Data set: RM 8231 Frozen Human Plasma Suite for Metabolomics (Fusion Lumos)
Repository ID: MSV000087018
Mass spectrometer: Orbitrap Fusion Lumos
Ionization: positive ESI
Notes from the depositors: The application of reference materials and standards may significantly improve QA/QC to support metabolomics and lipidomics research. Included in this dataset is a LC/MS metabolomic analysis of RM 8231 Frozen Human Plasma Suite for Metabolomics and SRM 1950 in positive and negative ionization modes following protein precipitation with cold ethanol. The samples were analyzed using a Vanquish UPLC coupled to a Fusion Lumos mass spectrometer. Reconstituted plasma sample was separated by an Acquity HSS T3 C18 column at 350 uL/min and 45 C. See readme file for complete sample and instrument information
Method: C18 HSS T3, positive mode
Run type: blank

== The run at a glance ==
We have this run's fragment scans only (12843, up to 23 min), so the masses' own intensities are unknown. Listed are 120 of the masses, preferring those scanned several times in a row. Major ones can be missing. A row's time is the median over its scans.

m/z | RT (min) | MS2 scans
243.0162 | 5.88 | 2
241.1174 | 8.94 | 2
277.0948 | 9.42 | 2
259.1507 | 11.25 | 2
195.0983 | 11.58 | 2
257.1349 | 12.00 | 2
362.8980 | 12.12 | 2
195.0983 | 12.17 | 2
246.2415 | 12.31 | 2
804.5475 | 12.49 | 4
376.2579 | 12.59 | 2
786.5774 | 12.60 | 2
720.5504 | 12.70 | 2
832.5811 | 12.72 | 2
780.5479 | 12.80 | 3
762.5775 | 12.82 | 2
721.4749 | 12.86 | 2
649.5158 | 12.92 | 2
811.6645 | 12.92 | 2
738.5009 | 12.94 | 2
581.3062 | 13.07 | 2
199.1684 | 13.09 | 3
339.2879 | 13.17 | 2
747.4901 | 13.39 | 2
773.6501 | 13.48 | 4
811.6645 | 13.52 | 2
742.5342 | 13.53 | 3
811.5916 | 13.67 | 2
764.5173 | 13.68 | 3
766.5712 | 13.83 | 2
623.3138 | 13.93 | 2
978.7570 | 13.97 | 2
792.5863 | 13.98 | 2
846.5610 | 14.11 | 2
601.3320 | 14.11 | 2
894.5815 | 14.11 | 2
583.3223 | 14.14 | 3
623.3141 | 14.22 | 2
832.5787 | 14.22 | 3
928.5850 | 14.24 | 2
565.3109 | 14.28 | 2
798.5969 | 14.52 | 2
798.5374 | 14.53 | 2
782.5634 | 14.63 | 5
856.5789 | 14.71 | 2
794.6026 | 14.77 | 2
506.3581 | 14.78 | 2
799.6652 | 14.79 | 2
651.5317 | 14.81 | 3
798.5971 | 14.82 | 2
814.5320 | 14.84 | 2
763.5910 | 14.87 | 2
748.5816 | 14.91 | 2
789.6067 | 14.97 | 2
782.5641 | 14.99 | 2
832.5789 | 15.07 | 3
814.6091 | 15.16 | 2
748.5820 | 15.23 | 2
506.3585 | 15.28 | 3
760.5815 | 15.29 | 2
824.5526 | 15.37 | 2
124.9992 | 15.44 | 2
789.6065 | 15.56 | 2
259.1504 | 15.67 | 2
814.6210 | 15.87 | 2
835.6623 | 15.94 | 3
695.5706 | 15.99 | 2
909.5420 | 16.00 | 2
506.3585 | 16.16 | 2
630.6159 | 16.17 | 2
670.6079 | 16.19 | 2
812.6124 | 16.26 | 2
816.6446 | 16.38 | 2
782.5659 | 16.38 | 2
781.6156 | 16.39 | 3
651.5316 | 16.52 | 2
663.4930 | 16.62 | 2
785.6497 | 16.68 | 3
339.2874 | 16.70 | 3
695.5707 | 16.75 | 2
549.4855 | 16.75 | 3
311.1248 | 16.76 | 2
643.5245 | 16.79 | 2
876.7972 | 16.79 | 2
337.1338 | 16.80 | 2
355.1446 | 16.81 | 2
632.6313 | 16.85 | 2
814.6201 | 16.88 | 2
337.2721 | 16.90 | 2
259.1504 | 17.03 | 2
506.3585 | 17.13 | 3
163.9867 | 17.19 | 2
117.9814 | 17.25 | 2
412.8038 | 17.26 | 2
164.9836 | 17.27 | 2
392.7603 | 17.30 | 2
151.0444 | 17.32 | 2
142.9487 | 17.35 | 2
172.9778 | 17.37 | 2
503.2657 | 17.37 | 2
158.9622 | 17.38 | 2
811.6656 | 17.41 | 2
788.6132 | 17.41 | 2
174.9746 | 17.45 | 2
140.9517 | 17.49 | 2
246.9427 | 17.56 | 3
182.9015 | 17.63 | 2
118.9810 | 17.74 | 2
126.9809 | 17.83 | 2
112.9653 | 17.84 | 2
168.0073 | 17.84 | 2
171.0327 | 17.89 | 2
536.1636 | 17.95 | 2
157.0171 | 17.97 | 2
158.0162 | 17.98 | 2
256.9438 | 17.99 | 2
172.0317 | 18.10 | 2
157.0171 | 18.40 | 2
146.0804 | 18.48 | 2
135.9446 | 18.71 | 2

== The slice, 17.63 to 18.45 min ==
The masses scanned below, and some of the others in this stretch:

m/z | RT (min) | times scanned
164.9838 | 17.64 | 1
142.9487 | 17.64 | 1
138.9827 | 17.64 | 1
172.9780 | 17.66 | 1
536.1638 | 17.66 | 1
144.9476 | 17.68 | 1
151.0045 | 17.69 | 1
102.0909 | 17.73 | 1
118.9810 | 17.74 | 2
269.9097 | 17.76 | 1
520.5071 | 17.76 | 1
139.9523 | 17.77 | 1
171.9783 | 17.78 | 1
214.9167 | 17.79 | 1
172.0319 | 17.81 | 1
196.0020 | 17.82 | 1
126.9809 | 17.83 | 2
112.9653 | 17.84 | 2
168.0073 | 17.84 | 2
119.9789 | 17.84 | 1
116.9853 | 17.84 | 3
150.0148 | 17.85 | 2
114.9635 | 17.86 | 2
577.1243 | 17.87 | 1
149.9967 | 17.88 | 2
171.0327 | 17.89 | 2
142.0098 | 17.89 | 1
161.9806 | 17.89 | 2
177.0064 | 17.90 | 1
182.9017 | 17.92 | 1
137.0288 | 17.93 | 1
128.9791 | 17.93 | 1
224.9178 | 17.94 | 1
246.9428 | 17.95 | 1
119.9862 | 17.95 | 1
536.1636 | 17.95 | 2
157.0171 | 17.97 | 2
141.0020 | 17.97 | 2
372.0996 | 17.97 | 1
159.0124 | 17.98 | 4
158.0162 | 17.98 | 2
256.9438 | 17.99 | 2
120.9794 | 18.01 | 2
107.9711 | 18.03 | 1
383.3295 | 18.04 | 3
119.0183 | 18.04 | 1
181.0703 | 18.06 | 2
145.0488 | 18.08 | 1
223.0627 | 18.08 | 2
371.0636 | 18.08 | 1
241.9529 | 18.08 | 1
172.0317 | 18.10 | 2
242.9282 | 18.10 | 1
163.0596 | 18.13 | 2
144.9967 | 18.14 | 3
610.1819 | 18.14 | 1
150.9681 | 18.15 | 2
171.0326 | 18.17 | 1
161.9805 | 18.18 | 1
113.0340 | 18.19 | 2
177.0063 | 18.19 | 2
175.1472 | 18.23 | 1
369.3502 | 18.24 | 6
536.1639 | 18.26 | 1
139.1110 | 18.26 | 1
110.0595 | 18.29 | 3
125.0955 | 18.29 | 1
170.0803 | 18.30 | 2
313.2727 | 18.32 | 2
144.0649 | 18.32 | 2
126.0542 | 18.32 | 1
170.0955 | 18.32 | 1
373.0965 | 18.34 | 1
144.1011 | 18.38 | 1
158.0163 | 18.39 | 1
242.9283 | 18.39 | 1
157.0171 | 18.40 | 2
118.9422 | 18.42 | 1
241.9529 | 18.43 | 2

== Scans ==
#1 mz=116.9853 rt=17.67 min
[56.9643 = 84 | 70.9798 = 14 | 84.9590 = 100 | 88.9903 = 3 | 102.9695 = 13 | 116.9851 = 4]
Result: Reads as inorganic or metal-containing ion. (p = 0.80)

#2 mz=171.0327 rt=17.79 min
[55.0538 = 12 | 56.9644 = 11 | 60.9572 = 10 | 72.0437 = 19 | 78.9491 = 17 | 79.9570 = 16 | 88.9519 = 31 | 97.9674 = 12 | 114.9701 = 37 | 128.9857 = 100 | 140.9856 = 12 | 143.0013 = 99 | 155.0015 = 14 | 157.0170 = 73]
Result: Reads as inorganic or metal-containing ion. (p = 0.80)

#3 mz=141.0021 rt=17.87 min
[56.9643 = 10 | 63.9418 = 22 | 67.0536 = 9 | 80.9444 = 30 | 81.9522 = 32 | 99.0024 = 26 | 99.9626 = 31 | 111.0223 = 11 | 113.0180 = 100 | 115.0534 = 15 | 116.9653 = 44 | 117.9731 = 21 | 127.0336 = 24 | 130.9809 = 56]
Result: Reads as inorganic or metal-containing ion. (p = 0.80)

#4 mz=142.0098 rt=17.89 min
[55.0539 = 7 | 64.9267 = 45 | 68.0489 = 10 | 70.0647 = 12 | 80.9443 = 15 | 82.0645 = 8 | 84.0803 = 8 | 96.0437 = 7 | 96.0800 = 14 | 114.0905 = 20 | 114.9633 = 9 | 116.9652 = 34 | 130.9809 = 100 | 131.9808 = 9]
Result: Reads as inorganic or metal-containing ion. (p = 0.80)

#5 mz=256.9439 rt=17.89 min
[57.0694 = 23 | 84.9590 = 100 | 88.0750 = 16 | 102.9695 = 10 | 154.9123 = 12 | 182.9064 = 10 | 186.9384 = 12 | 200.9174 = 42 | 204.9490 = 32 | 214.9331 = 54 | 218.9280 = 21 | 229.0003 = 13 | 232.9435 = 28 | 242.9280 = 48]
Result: Reads as inorganic or metal-containing ion. (p = 0.80)

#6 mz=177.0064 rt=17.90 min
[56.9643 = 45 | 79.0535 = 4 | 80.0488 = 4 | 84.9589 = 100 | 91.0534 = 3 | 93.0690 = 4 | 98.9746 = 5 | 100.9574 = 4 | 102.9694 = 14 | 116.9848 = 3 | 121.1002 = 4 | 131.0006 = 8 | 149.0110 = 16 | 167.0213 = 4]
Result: Likely calcium adduct ion: CaC4H9O5+. (p = 0.90)

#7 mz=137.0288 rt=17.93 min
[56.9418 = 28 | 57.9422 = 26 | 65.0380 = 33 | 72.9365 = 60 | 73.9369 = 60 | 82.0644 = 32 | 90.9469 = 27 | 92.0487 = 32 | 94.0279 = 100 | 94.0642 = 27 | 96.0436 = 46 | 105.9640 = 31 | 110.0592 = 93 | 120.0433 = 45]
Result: Low-mass fragments fit 92.0487 C6H6N+, 65.0380 C5H5+.

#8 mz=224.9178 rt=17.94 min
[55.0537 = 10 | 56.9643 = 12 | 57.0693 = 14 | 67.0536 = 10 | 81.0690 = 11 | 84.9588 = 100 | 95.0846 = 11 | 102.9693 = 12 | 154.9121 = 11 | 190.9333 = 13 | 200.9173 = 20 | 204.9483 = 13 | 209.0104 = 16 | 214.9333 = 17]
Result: No annotation.

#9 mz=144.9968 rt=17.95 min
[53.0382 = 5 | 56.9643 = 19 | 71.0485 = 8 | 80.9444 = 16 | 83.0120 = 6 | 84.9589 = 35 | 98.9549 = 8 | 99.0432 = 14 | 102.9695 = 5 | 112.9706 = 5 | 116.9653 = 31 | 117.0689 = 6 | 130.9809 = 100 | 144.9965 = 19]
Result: Reads as inorganic or metal-containing ion. (p = 0.80)

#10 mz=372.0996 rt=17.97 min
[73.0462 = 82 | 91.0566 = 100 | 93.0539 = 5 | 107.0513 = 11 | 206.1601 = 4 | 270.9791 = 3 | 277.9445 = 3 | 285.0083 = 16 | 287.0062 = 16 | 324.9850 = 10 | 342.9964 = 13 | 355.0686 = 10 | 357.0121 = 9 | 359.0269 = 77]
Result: Reads as siloxane background ion. (p = 0.95)

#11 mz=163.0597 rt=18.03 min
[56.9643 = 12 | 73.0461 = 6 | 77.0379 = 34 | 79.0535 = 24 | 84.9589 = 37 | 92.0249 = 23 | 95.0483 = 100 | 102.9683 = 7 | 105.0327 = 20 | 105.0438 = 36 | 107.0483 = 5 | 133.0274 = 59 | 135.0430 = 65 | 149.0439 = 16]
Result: Ion formula probably C6H11O5+. Another ion of the same compound would help confirm this.

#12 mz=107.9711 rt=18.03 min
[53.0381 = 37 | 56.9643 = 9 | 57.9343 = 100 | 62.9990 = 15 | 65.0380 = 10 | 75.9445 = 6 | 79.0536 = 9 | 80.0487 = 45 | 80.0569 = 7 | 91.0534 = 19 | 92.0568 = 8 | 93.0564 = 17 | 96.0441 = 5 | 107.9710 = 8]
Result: Likely nickel adduct ion: NiCH6O2+. This scan alone may not settle the call. (p = 0.80)

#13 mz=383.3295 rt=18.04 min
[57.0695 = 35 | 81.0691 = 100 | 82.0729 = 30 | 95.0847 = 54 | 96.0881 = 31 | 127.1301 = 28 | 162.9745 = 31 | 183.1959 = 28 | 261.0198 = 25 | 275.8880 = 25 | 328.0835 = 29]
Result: Ion formula probably C27H43O+. Some main peaks are unassigned, so the spectrum may be mixed.

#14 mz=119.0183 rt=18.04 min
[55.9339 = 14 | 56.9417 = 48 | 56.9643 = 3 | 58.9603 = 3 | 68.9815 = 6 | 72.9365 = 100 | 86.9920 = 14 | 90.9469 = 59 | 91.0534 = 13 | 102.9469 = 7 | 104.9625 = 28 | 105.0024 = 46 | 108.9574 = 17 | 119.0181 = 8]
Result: Reads as inorganic or metal-containing ion. (p = 0.80)

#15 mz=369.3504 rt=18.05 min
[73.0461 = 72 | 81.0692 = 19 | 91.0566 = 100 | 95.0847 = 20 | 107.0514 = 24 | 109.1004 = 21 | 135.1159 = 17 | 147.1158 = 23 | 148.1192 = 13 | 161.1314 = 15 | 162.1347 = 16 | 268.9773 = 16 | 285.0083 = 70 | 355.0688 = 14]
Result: Ion formula C27H45+; adduct and structure open. This scan alone may not settle the call. Some main peaks are unassigned, so the spectrum may be mixed.

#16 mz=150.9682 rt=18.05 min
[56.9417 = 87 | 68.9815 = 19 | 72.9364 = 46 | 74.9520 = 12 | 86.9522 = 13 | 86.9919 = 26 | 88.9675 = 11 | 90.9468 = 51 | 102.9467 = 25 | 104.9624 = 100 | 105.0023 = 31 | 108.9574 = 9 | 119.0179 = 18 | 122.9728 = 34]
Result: Likely iron adduct ion: FeC2H7O4+. (p = 0.97)

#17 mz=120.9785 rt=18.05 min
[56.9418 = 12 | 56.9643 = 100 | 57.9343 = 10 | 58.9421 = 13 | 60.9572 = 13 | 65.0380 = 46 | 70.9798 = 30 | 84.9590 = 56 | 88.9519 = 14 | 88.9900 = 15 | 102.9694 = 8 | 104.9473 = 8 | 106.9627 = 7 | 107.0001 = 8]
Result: Reads as inorganic or metal-containing ion. This scan alone may not settle the call. (p = 0.78)

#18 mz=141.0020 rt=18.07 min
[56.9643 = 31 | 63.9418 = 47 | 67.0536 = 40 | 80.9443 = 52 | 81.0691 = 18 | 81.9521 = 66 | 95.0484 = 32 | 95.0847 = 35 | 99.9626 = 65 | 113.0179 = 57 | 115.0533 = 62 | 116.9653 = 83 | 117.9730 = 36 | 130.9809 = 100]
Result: Reads as inorganic or metal-containing ion. This scan alone may not settle the call. (p = 0.78)

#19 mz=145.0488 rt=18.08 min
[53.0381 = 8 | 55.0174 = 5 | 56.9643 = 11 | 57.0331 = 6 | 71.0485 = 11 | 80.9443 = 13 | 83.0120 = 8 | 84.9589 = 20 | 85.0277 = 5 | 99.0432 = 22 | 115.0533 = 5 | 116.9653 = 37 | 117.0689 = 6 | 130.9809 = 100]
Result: Ion formula probably C6H9O4+. Some main peaks are unassigned, so the spectrum may be mixed.

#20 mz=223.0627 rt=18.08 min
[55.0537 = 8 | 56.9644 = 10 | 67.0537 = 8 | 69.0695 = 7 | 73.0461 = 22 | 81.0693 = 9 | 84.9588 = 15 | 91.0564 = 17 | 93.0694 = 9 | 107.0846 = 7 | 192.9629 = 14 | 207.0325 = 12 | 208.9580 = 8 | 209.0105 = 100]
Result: Low-mass fragments fit 107.0846 C8H11+, 93.0694 C7H9+, 81.0693 C6H9+, 69.0695 C5H9+, 67.0537 C5H7+, 55.0537 C4H7+.

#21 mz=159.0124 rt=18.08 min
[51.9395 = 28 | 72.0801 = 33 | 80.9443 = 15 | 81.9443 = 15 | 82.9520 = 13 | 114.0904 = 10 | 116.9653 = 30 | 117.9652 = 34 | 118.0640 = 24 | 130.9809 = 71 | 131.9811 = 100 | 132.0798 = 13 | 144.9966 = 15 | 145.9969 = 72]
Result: Reads as inorganic or metal-containing ion. This scan alone may not settle the call. (p = 0.78)

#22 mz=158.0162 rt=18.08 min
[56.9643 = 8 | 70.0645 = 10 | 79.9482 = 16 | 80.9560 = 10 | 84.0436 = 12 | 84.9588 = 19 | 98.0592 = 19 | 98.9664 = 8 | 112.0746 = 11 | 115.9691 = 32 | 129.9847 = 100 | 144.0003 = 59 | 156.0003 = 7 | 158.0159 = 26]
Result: Reads as inorganic or metal-containing ion. This scan alone may not settle the call. (p = 0.78)

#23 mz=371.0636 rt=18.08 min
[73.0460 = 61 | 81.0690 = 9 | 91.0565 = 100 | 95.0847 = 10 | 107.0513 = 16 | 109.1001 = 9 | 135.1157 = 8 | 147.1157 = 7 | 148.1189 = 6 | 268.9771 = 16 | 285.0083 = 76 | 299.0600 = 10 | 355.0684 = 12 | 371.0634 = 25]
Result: Reads as siloxane background ion. (p = 0.95)

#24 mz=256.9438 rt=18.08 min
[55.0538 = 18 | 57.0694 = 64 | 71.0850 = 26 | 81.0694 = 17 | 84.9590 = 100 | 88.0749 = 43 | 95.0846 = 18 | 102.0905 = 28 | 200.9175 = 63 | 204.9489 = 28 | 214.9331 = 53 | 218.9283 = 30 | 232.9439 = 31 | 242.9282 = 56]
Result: Reads as inorganic or metal-containing ion. (p = 0.80)

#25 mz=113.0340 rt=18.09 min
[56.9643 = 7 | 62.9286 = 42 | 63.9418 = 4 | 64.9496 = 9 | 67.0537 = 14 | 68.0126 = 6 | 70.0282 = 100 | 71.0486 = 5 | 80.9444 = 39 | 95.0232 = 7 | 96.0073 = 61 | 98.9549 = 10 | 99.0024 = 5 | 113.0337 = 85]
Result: [M+H]+ of C4H4N2O2; probably Uracil, O=c1cc[nH]c(=O)[nH]1 or a near isomer. (p = 0.78). Likely class: Diazines.
Peak assignments: 68.0126 C3H2NO+ loss of CH3NO; 70.0282 C3H4NO+ loss of HNCO; 95.0232 C4H3N2O+ loss of H2O; 96.0073 C4H2NO2+ loss of NH3; 113.0337 C4H5N2O2+ precursor
Chance of each structure for C4H4N2O2 [M+H]+: Uracil, O=c1cc[nH]c(=O)[nH]1: 0.39; none of these: 0.61

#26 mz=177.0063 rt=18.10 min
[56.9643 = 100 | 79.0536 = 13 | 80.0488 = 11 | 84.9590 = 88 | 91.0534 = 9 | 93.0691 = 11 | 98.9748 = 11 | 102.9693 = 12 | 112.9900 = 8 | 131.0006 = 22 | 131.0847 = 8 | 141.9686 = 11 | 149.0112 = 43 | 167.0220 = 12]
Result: Likely calcium adduct ion: CaC4H9O5+. (p = 0.90)

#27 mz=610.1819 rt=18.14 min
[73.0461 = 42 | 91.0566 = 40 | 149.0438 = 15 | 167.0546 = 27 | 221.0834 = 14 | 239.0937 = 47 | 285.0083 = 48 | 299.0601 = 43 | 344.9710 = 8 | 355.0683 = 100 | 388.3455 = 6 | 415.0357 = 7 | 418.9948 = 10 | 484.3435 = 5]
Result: Reads as siloxane background ion. (p = 0.95)

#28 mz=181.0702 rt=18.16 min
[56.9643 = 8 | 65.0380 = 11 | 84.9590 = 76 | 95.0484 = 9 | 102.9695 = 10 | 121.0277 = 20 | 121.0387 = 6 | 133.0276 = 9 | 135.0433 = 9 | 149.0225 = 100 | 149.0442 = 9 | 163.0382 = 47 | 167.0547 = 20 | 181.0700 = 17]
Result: Ion formula probably C7H9N4O2+. This scan alone may not settle the call.

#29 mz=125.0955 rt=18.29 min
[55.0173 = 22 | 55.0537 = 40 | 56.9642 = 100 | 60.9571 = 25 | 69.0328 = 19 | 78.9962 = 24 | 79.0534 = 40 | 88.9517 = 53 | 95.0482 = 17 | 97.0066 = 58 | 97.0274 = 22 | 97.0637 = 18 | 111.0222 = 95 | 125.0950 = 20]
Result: Ion formula probably C8H13O+. Some main peaks are unassigned, so the spectrum may be mixed.

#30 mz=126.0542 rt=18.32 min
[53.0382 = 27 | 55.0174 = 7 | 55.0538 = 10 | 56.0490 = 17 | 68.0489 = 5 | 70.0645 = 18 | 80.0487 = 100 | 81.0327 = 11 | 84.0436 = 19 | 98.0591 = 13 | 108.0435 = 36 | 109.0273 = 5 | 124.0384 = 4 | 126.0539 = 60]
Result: Ion formula C6H8NO2+; adduct and structure open. (p = 1.00).
Peak assignments: 53.0382 C4H5+ loss of C2H3NO2; 55.0174 C3H3O+ loss of C3H5NO; 55.0538 C4H7+ loss of C2HNO2; 56.0490 C3H6N+ loss of C3H2O2; 68.0489 C4H6N+ loss of C2H2O2; 70.0645 C4H8N+ loss of C2O2; 80.0487 C5H6N+ loss of CH2O2; 81.0327 C5H5O+ loss of CH3NO; 84.0436 C4H6NO+ loss of C2H2O; 98.0591 C5H8NO+ loss of CO; 108.0435 C6H6NO+ loss of H2O; 109.0273 C6H5O2+ loss of NH3; 126.0539 C6H8NO2+ precursor

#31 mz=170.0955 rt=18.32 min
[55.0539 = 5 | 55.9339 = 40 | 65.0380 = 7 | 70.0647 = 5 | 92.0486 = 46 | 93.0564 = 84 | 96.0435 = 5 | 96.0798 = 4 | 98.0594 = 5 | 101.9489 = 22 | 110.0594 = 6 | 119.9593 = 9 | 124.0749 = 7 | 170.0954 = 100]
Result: Ion formula C12H12N+; adduct and structure open. (p = 1.00). Likely class: Benzene and substituted derivatives.
Peak assignments: 55.0539 C4H7+; 65.0380 C5H5+; 70.0647 C4H8N+; 92.0486 C6H6N+ loss of C6H6; 93.0564 C6H7N+•; 170.0954 C12H12N+ precursor

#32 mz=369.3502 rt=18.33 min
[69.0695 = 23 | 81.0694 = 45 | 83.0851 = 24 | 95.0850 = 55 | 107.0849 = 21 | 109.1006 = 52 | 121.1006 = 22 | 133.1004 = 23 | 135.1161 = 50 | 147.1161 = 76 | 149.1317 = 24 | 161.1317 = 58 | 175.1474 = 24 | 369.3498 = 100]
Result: Ion formula C27H45+; adduct and structure open. (p = 1.00).
Peak assignments: 69.0695 C5H9+; 81.0694 C6H9+; 83.0851 C6H11+; 95.0850 C7H11+; 107.0849 C8H11+; 109.1006 C8H13+; 121.1006 C9H13+; 133.1004 C10H13+; 135.1161 C10H15+; 147.1161 C11H15+; 149.1317 C11H17+; 161.1317 C12H17+; 175.1474 C13H19+; 369.3498 C27H45+ precursor

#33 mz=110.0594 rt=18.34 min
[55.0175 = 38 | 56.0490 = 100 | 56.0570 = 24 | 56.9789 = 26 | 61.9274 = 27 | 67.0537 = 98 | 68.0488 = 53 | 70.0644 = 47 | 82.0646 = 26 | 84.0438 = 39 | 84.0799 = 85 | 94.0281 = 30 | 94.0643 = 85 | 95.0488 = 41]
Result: Ion formula C6H8NO+; adduct and structure open. (p = 0.99).
Peak assignments: 55.0175 C3H3O+ loss of C3H5N; 56.0490 C3H6N+ loss of C3H2O; 67.0537 C5H7+ loss of HNCO; 68.0488 C4H6N+ loss of C2H2O; 82.0646 C5H8N+ loss of CO; 84.0438 C4H6NO+ loss of C2H2; 94.0281 C5H4NO+ loss of CH4
Chance of each structure for C6H9NO2 [M+H-H2O]+: N-Ethylsuccinimide, CCN1C(=O)CCC1=O: 0.11; none of these: 0.89

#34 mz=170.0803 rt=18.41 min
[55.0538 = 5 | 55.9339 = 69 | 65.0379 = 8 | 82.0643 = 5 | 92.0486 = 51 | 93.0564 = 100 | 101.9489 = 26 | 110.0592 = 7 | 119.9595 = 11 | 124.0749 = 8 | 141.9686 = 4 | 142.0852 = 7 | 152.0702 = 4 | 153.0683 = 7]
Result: Ion formula C8H12NO3+; adduct and structure open. (p = 0.99).
Peak assignments: 55.0538 C4H7+; 65.0379 C5H5+; 82.0643 C5H8N+ loss of C3H4O3; 92.0486 C6H6N+ loss of C2H6O3; 93.0564 C6H7N+•; 110.0592 C6H8NO+ loss of C2H4O2; 124.0749 C7H10NO+ loss of CH2O2; 142.0852 C7H12NO2+ loss of CO; 152.0702 C8H10NO2+ loss of H2O
Chance of each structure for C8H11NO3 [M+H]+: pyridoxine, Cc1ncc(CO)c(CO)c1O: 0.09; 2-hydroxy-1-[1-(2-hydroxyethyl)pyrrol-2-yl]ethanone, O=C(CO)c1cccn1CCO: 0.06; 7-(hydroxymethyl)-2,3-dihydro-1H-pyrrolizine-1,2-diol, OCc1ccn2c1C(O)C(O)C2: 0.04; none of these: 0.81

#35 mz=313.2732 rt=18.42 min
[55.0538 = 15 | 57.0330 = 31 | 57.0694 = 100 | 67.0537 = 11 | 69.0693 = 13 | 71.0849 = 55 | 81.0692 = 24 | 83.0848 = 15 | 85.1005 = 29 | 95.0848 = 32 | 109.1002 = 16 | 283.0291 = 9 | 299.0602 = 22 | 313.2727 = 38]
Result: [M+H-H2O]+ of MG 16:0, C19H38O4. (p = 0.91).
Peak assignments: 55.0538 C4H7+; 57.0330 C3H5O+; 57.0694 C4H9+; 67.0537 C5H7+; 69.0693 C5H9+; 71.0849 C5H11+; 81.0692 C6H9+; 83.0848 C6H11+; 85.1005 C6H13+; 95.0848 C7H11+; 109.1002 C8H13+; 313.2727 C19H37O3+ precursor

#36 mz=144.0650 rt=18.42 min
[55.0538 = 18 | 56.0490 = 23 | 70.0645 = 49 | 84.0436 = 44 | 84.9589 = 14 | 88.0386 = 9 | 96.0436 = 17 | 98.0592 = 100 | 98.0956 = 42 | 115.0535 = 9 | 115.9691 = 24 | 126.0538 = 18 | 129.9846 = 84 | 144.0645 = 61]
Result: Ion formula C6H10NO3+; adduct and structure open. (p = 0.91).
Peak assignments: 55.0538 C4H7+ loss of C2H3NO3; 56.0490 C3H6N+ loss of C3H4O3; 70.0645 C4H8N+ loss of C2H2O3; 84.0436 C4H6NO+ loss of C2H4O2; 88.0386 C3H6NO2+ loss of C3H4O; 96.0436 C5H6NO+ loss of CH4O2; 98.0592 C5H8NO+ loss of CH2O2; 126.0538 C6H8NO2+ loss of H2O; 144.0645 C6H10NO3+ precursor
Chance of each structure: Aminoadipate, NC(CCCC(=O)O)C(=O)O as [M+H-H2O]+: 0.11; O=C1CCCC(C(=O)O)N1 as [M+H]+: 0.06; none of these: 0.83

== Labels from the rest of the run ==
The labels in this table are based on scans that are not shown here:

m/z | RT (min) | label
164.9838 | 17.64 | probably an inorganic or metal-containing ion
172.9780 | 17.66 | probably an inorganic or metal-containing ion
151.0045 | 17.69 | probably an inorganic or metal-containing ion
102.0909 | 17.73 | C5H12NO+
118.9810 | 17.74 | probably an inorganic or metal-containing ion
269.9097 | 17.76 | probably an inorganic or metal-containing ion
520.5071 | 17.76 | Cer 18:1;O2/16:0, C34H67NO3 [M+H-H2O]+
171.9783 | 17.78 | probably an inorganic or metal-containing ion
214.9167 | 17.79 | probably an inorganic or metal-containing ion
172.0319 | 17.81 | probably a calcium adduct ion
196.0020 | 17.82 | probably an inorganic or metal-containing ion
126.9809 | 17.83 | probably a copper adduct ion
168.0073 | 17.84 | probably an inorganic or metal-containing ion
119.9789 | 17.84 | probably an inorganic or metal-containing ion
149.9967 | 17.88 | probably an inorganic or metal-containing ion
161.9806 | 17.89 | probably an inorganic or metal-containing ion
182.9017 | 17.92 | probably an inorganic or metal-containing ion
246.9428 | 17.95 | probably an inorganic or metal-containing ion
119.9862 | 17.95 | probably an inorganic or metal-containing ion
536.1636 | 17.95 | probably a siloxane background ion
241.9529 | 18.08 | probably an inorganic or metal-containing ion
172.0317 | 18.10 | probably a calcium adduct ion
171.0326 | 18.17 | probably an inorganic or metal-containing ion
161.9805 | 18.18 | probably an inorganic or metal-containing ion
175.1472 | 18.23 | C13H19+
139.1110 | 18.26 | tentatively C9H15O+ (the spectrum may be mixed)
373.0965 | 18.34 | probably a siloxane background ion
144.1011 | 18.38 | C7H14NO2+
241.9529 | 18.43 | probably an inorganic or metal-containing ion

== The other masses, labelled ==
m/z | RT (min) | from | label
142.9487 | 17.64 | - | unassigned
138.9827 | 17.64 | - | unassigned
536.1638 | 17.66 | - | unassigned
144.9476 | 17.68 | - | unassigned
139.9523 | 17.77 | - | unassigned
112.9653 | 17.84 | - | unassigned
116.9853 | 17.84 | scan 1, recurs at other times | probably an inorganic or metal-containing ion (perhaps background, or a peak's tail)
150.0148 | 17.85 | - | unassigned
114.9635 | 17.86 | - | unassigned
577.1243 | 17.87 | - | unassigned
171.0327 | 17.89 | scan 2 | probably an inorganic or metal-containing ion
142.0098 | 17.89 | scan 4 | probably an inorganic or metal-containing ion
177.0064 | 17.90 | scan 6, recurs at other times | probably a calcium adduct ion (perhaps background, or a peak's tail)
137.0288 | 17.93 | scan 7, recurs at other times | unassigned (perhaps background, or a peak's tail)
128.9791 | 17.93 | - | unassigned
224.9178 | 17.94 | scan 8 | unassigned
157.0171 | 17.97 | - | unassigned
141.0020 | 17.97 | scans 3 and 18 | probably an inorganic or metal-containing ion
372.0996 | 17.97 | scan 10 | probably a siloxane background ion
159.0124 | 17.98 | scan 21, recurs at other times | probably an inorganic or metal-containing ion (perhaps background, or a peak's tail)
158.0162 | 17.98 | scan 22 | probably an inorganic or metal-containing ion
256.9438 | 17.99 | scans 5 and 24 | probably an inorganic or metal-containing ion
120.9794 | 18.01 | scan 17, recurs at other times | probably an inorganic or metal-containing ion (perhaps background, or a peak's tail)
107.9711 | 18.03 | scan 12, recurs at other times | probably a nickel adduct ion (perhaps background, or a peak's tail)
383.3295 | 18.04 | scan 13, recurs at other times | tentatively C27H43O+ (the spectrum may be mixed) (perhaps background, or a peak's tail)
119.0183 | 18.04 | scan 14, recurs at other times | probably an inorganic or metal-containing ion (perhaps background, or a peak's tail)
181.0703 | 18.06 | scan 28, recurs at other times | tentatively C7H9N4O2+ (perhaps background, or a peak's tail)
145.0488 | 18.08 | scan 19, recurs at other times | tentatively C6H9O4+ (the spectrum may be mixed) (perhaps background, or a peak's tail)
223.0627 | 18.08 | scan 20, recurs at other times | unassigned (perhaps background, or a peak's tail)
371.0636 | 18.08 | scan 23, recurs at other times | probably a siloxane background ion (perhaps background, or a peak's tail)
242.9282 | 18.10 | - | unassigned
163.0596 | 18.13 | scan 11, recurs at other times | tentatively C6H11O5+ (perhaps background, or a peak's tail)
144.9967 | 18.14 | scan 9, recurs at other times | probably an inorganic or metal-containing ion (perhaps background, or a peak's tail)
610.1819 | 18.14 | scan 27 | probably a siloxane background ion
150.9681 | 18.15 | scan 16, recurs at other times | probably an iron adduct ion (perhaps background, or a peak's tail)
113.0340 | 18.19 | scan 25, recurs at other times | likely Uracil or an isomer, C4H4N2O2 [M+H]+ (perhaps background, or a peak's tail)
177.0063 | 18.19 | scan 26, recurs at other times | probably a calcium adduct ion (perhaps background, or a peak's tail)
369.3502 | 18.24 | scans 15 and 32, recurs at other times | probably C27H45+ (the spectrum may be mixed) (perhaps background, or a peak's tail)
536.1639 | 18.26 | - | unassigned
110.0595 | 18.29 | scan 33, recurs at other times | C6H8NO+ (perhaps background, or a peak's tail)
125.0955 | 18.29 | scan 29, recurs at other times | tentatively C8H13O+ (the spectrum may be mixed) (perhaps background, or a peak's tail)
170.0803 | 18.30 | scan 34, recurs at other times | C8H12NO3+ (perhaps background, or a peak's tail)
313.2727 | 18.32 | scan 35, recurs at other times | MG 16:0, C19H38O4 [M+H-H2O]+ (perhaps background, or a peak's tail)
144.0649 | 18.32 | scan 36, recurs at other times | C6H10NO3+ (perhaps background, or a peak's tail)
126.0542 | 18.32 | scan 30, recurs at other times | C6H8NO2+ (perhaps background, or a peak's tail)
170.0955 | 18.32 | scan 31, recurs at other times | C12H12N+ (perhaps background, or a peak's tail)
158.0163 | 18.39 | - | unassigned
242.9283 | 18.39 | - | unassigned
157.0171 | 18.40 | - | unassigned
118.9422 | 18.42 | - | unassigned